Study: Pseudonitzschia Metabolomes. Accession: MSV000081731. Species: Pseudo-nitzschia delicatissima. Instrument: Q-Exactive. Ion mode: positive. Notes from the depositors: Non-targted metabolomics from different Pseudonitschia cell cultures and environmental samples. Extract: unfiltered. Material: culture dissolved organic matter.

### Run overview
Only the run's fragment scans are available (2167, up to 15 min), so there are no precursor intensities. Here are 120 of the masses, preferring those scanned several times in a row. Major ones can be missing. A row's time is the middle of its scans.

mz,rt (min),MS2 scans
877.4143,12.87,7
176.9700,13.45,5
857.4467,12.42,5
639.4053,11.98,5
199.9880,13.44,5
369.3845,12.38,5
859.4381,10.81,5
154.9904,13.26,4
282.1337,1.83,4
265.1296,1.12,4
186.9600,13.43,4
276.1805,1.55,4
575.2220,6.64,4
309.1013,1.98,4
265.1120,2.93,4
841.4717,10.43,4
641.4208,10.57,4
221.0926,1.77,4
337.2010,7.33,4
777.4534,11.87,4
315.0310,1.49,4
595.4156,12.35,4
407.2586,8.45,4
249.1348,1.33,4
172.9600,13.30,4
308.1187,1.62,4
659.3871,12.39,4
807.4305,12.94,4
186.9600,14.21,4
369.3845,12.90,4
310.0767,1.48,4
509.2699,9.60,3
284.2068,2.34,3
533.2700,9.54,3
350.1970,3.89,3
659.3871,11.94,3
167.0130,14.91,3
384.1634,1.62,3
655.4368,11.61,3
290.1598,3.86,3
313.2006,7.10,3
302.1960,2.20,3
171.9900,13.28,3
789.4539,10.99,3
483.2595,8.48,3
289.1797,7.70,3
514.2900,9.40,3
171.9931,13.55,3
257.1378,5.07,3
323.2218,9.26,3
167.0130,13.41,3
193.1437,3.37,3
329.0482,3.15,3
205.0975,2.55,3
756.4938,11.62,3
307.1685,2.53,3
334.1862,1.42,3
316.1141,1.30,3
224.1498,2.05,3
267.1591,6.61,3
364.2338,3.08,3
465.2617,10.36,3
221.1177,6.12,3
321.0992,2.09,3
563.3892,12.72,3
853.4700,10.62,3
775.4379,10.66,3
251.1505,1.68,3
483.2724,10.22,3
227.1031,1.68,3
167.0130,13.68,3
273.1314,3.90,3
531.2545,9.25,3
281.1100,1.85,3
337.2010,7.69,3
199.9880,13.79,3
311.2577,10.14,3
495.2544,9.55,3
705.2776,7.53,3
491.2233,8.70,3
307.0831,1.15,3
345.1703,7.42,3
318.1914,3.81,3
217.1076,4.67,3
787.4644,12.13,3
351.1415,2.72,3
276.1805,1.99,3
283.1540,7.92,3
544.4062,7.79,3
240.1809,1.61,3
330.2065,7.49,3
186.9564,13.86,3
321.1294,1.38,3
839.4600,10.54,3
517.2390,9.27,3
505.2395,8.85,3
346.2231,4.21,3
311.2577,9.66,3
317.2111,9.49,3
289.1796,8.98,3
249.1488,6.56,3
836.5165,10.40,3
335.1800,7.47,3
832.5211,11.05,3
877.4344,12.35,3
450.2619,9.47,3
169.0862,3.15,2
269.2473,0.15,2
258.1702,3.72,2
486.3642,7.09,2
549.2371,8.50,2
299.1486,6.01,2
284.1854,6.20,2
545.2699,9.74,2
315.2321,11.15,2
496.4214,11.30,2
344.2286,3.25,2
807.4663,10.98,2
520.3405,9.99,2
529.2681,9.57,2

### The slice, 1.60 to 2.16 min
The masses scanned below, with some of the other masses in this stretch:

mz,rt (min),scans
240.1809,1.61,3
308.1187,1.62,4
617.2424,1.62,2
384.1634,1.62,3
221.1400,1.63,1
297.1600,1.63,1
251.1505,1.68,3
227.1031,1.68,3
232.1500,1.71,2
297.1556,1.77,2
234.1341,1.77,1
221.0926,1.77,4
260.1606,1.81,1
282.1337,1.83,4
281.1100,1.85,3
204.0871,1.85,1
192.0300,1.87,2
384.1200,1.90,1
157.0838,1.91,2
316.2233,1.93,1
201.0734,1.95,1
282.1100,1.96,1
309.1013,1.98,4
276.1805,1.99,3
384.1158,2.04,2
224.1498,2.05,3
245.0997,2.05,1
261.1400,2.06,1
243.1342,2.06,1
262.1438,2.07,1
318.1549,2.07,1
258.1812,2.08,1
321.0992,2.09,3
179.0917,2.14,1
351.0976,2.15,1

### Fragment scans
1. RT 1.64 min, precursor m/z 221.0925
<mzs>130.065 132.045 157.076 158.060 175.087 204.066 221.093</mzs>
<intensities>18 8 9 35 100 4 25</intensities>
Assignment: Tentatively Oxindolylalanine, NC(CC1C(=O)Nc2ccccc21)C(=O)O (C11H12N2O3, [M+H]+).
Ranked candidates for C11H12N2O3 [M+H]+: 0.64 Oxindolylalanine, NC(CC1C(=O)Nc2ccccc21)C(=O)O; 0.04 O=C(O)C1CC2c3ccccc3NOC2N1; 0.04 2-(3-amino-2-oxo-3,4-dihydro-1H-quinolin-4-yl)acetic acid, NC1C(=O)Nc2ccccc2C1CC(=O)O; 0.03 O=C(O)C1CC2(O)c3ccccc3NC2N1; 0.25 not listed
Peaks: 221.093 = C11H13N2O3+ (precursor); 175.087 = C10H11N2O+ (loss of CH2O2); 158.060 = C10H8NO+ (loss of CH5NO2); 157.076 = C10H9N2+ (loss of CH2O2 + H2O); 132.045 = C8H6NO+ (loss of C3H7NO2); 130.065 = C9H8N+ (loss of C2H5NO3)

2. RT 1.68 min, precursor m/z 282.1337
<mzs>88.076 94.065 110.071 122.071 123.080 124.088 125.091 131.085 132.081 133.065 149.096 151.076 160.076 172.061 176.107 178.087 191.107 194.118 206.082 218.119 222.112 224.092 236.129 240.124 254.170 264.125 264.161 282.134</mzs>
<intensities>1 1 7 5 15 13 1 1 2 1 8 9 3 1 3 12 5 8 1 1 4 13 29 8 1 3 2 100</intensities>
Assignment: Tentative composition C14H20NO5+.
Peaks: 282.134 = C14H20NO5+ (precursor); 264.125 = C14H18NO4+ (loss of H2O); 240.124 = C12H18NO4+ (loss of C2H2O); 236.129 = C13H18NO3+ (loss of CH2O2); 224.092 = C11H14NO4+ (loss of C3H6O); 222.112 = C12H16NO3+ (loss of C2H4O2); 206.082 = C11H12NO3+ (loss of C3H8O2); 194.118 = C11H16NO2+ (loss of C3H4O3); 191.107 = C12H15O2+ (loss of C2H5NO3); 178.087 = C10H12NO2+ (loss of C4H8O3); 176.107 = C11H14NO+ (loss of C3H6O4); 160.076 = C10H10NO+ (loss of C4H10O4); 151.076 = C9H11O2+ (loss of C5H9NO3); 149.096 = C10H13O+ (loss of C4H7NO4); 133.065 = C9H9O+ (loss of C5H11NO4); 132.081 = C9H10N+ (loss of C5H10O5); 131.085 = C10H11+ (loss of C4H9NO5); 123.080 = C8H11O+ (loss of C6H9NO4); 94.065 = C6H8N+ (loss of C8H12O5)

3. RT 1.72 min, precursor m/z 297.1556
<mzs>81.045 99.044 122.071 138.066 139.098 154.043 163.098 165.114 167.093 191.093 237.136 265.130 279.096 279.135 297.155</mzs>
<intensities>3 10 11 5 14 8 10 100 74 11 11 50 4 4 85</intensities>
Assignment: Mass differences fit CH4O to 265.130, C2H4O2 to 237.136, C5H8O4 to 165.114. Formula candidates: C13H21N4O4+, score 0.65. Top candidate: [M+H]+ of C13H20N4O4. If C13H21N4O4+: assigned ions: 265.130 C12H17N4O3+, 237.136 C11H17N4O2+, 191.093 C9H11N4O+, 167.093 C7H11N4O+, 165.114 C8H13N4+, 163.098 C8H11N4+, 139.098 C6H11N4+, 138.066 C6H8N3O+, 122.071 C6H8N3+, 99.044 C5H7O2+.

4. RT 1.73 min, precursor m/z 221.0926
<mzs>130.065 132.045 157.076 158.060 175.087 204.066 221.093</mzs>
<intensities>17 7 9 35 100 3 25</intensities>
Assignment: Tentatively Oxindolylalanine, NC(CC1C(=O)Nc2ccccc21)C(=O)O (C11H12N2O3, [M+H]+).
Ranked candidates for C11H12N2O3 [M+H]+: 0.64 Oxindolylalanine, NC(CC1C(=O)Nc2ccccc21)C(=O)O; 0.04 O=C(O)C1CC2c3ccccc3NOC2N1; 0.04 2-(3-amino-2-oxo-3,4-dihydro-1H-quinolin-4-yl)acetic acid, NC1C(=O)Nc2ccccc2C1CC(=O)O; 0.03 O=C(O)C1CC2(O)c3ccccc3NC2N1; 0.25 not listed
Peaks: 221.093 = C11H13N2O3+ (precursor); 175.087 = C10H11N2O+ (loss of CH2O2); 158.060 = C10H8NO+ (loss of CH5NO2); 157.076 = C10H9N2+ (loss of CH2O2 + H2O); 132.045 = C8H6NO+ (loss of C3H7NO2); 130.065 = C9H8N+ (loss of C2H5NO3)

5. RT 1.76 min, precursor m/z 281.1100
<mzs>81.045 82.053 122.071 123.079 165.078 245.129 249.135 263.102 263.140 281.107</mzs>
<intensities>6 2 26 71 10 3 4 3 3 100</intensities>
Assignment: Fragments with one fitting formula: 81.045 C4H5N2+. Formula candidates: C8H17N4O7+, score 0.45.

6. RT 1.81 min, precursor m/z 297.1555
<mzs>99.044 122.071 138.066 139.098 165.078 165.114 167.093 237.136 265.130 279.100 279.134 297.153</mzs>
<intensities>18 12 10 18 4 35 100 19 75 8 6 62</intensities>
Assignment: Mass differences fit CH4O to 265.130, C2H4O2 to 237.136, C5H8O4 to 165.114. Fragments with one fitting formula: 167.093 C7H11N4O+, 165.114 C8H13N4+, 139.098 C6H11N4+, 138.066 C6H8N3O+, 122.071 C6H8N3+. Formula candidates: C13H21N4O4+, score 0.18.

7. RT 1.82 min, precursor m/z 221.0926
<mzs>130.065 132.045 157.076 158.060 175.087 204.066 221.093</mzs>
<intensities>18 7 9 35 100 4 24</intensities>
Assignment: Tentatively Oxindolylalanine, NC(CC1C(=O)Nc2ccccc21)C(=O)O (C11H12N2O3, [M+H]+).
Ranked candidates for C11H12N2O3 [M+H]+: 0.64 Oxindolylalanine, NC(CC1C(=O)Nc2ccccc21)C(=O)O; 0.04 O=C(O)C1CC2c3ccccc3NOC2N1; 0.04 2-(3-amino-2-oxo-3,4-dihydro-1H-quinolin-4-yl)acetic acid, NC1C(=O)Nc2ccccc2C1CC(=O)O; 0.03 O=C(O)C1CC2(O)c3ccccc3NC2N1; 0.25 not listed
Peaks: 221.093 = C11H13N2O3+ (precursor); 175.087 = C10H11N2O+ (loss of CH2O2); 158.060 = C10H8NO+ (loss of CH5NO2); 157.076 = C10H9N2+ (loss of CH2O2 + H2O); 132.045 = C8H6NO+ (loss of C3H7NO2); 130.065 = C9H8N+ (loss of C2H5NO3)

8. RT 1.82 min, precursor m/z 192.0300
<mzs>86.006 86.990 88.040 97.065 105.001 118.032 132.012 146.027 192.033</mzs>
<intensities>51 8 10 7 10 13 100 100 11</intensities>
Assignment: Ion C6H10NO4S+, likely [M+H]+ of C6H9NO4S; structure open. Likely class: Carboxylic acids and derivatives.
Peaks: 192.033 = C6H10NO4S+ (precursor); 146.027 = C5H8NO2S+ (loss of CH2O2); 132.012 = C4H6NO2S+ (loss of C2H4O2); 118.032 = C4H8NOS+ (loss of C2H2O3); 105.001 = C3H5O2S+ (loss of C3H5NO2); 97.065 = C6H9O+ (loss of HNO3S); 88.040 = C3H6NO2+ (loss of C3H4O2S); 86.990 = C3H3OS+ (loss of C3H7NO3); 86.006 = C3H4NS+ (loss of C3H6O4)

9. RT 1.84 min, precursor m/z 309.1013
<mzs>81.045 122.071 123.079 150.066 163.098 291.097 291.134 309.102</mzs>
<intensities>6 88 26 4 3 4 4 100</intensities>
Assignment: Tentatively cycotiamine, CC(=C1CCOC(=O)S1)N(C=O)Cc1cnc(C)nc1N (C13H16N4O3S, [M+H]+).
Ranked candidates for C13H16N4O3S [M+H]+: 0.52 cycotiamine, CC(=C1CCOC(=O)S1)N(C=O)Cc1cnc(C)nc1N; 0.48 not listed
Peaks: 309.102 = C13H17N4O3S+ (precursor); 150.066 = C7H8N3O+ (loss of C6H9NO2S); 123.079 = C6H9N3+•; 122.071 = C6H8N3+ (loss of C7H9NO3S); 81.045 = C4H5N2+

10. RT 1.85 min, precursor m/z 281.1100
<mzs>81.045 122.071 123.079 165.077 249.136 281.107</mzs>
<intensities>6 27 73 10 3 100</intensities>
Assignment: Fragments with one fitting formula: 81.045 C4H5N2+.

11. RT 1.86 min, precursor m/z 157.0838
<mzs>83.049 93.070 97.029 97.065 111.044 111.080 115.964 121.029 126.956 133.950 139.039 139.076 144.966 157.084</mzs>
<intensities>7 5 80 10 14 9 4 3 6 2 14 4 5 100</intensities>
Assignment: Fragments with one fitting formula: 111.044 C6H7O2+, 97.029 C5H5O2+, 83.049 C5H7O+.

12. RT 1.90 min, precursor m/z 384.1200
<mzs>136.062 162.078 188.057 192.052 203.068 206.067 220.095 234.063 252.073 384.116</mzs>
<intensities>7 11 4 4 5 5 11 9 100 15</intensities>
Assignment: Fragments with one fitting formula: 162.078 C7H8N5+, 136.062 C5H6N5+.

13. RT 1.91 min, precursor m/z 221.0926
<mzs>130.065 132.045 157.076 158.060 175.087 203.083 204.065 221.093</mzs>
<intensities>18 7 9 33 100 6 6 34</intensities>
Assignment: Tentatively Oxindolylalanine, NC(CC1C(=O)Nc2ccccc21)C(=O)O (C11H12N2O3, [M+H]+).
Ranked candidates for C11H12N2O3 [M+H]+: 0.64 Oxindolylalanine, NC(CC1C(=O)Nc2ccccc21)C(=O)O; 0.04 O=C(O)C1CC2c3ccccc3NOC2N1; 0.04 2-(3-amino-2-oxo-3,4-dihydro-1H-quinolin-4-yl)acetic acid, NC1C(=O)Nc2ccccc2C1CC(=O)O; 0.03 O=C(O)C1CC2(O)c3ccccc3NC2N1; 0.25 not listed
Peaks: 221.093 = C11H13N2O3+ (precursor); 204.065 = C11H10NO3+ (loss of NH3); 203.083 = C11H11N2O2+ (loss of H2O); 175.087 = C10H11N2O+ (loss of CH2O2); 158.060 = C10H8NO+ (loss of CH5NO2); 157.076 = C10H9N2+ (loss of CH2O2 + H2O); 132.045 = C8H6NO+ (loss of C3H7NO2); 130.065 = C9H8N+ (loss of C2H5NO3)

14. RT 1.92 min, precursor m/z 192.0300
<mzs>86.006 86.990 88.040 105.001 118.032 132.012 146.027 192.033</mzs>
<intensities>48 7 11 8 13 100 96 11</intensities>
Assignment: Ion C6H10NO4S+, likely [M+H]+ of C6H9NO4S; structure open.
Peaks: 192.033 = C6H10NO4S+ (precursor); 146.027 = C5H8NO2S+ (loss of CH2O2); 132.012 = C4H6NO2S+ (loss of C2H4O2); 118.032 = C4H8NOS+ (loss of C2H2O3); 105.001 = C3H5O2S+ (loss of C3H5NO2); 88.040 = C3H6NO2+ (loss of C3H4O2S); 86.990 = C3H3OS+ (loss of C3H7NO3); 86.006 = C3H4NS+ (loss of C3H6O4)

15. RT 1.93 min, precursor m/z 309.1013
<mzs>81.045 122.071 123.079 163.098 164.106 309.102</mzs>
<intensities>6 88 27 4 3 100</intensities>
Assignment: Tentatively cycotiamine, CC(=C1CCOC(=O)S1)N(C=O)Cc1cnc(C)nc1N (C13H16N4O3S, [M+H]+).
Ranked candidates for C13H16N4O3S [M+H]+: 0.53 cycotiamine, CC(=C1CCOC(=O)S1)N(C=O)Cc1cnc(C)nc1N; 0.47 not listed
Peaks: 309.102 = C13H17N4O3S+ (precursor); 163.098 = C8H11N4+ (loss of C5H6O3S); 123.079 = C6H9N3+•; 122.071 = C6H8N3+ (loss of C7H9NO3S); 81.045 = C4H5N2+

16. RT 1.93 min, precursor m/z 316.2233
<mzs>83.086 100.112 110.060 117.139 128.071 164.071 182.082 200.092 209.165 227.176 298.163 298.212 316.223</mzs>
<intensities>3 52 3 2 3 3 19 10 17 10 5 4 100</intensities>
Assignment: Tentative composition C15H30N3O4+.
Peaks: 316.223 = C15H30N3O4+ (precursor); 298.212 = C15H28N3O3+ (loss of H2O); 227.176 = C12H23N2O2+ (loss of C3H7NO2); 209.165 = C12H21N2O+ (loss of C3H9NO3); 200.092 = C9H14NO4+ (loss of C6H16N2); 164.071 = C9H10NO2+; 128.071 = C6H10NO2+ (loss of C9H20N2O2); 110.060 = C6H8NO+; 100.112 = C6H14N+; 83.086 = C6H11+

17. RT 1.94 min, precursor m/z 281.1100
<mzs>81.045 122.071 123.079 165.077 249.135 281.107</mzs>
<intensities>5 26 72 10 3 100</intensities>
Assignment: Fragments with one fitting formula: 81.045 C4H5N2+.

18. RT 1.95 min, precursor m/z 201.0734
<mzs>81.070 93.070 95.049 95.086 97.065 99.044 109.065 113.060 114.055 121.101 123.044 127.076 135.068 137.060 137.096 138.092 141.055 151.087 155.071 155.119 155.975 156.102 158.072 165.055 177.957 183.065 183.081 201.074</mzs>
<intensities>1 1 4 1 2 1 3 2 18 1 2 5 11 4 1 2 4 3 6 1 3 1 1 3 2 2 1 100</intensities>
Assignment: Tentative composition C7H14NaO5+. This ion alone may not settle the call.

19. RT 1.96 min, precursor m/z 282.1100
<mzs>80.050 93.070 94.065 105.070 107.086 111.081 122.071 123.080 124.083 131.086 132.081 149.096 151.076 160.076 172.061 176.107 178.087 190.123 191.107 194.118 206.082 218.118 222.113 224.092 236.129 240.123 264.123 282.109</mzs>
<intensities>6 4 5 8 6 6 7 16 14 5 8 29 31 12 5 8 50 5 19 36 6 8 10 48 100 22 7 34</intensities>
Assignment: Fragments with one fitting formula: 149.096 C10H13O+, 132.081 C9H10N+, 122.071 C6H8N3+, 111.081 C7H11O+, 107.086 C8H11+, 105.070 C8H9+, 80.050 C5H6N+.

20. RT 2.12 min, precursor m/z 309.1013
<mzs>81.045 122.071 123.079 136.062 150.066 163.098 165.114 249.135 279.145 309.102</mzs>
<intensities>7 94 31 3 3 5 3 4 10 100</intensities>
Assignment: Tentatively cycotiamine, CC(=C1CCOC(=O)S1)N(C=O)Cc1cnc(C)nc1N (C13H16N4O3S, [M+H]+).
Ranked candidates for C13H16N4O3S [M+H]+: 0.53 cycotiamine, CC(=C1CCOC(=O)S1)N(C=O)Cc1cnc(C)nc1N; 0.47 not listed
Peaks: 309.102 = C13H17N4O3S+ (precursor); 249.135 = C12H17N4O2+ (loss of COS); 163.098 = C8H11N4+ (loss of C5H6O3S); 123.079 = C6H9N3+•; 122.071 = C6H8N3+ (loss of C7H9NO3S); 81.045 = C4H5N2+

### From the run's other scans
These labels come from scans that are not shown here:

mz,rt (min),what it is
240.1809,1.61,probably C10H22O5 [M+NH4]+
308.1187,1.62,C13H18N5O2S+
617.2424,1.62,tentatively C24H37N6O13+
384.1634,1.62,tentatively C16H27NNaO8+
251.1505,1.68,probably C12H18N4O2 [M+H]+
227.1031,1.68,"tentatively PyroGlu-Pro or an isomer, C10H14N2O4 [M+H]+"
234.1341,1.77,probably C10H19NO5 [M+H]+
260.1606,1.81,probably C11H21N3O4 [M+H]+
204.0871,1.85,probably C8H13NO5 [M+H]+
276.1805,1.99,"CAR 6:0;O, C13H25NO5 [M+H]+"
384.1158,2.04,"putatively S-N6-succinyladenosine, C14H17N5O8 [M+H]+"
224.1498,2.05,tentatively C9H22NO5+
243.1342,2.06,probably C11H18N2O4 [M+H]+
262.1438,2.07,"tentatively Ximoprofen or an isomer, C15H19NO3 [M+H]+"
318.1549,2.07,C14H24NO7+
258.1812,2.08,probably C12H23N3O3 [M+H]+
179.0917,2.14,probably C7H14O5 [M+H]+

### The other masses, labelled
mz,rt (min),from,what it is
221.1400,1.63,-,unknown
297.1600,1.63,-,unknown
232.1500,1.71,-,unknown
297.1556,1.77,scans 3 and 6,unknown
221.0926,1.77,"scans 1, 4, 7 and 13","tentatively Oxindolylalanine, C11H12N2O3 [M+H]+"
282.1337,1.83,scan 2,tentatively C14H20NO5+
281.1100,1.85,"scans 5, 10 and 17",unknown
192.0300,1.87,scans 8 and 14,probably C6H9NO4S [M+H]+
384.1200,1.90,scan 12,unknown
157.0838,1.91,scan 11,unknown
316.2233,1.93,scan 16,tentatively C15H30N3O4+
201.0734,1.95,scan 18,tentatively C7H14NaO5+
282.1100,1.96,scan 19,unknown
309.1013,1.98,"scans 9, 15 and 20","tentatively cycotiamine, C13H16N4O3S [M+H]+"
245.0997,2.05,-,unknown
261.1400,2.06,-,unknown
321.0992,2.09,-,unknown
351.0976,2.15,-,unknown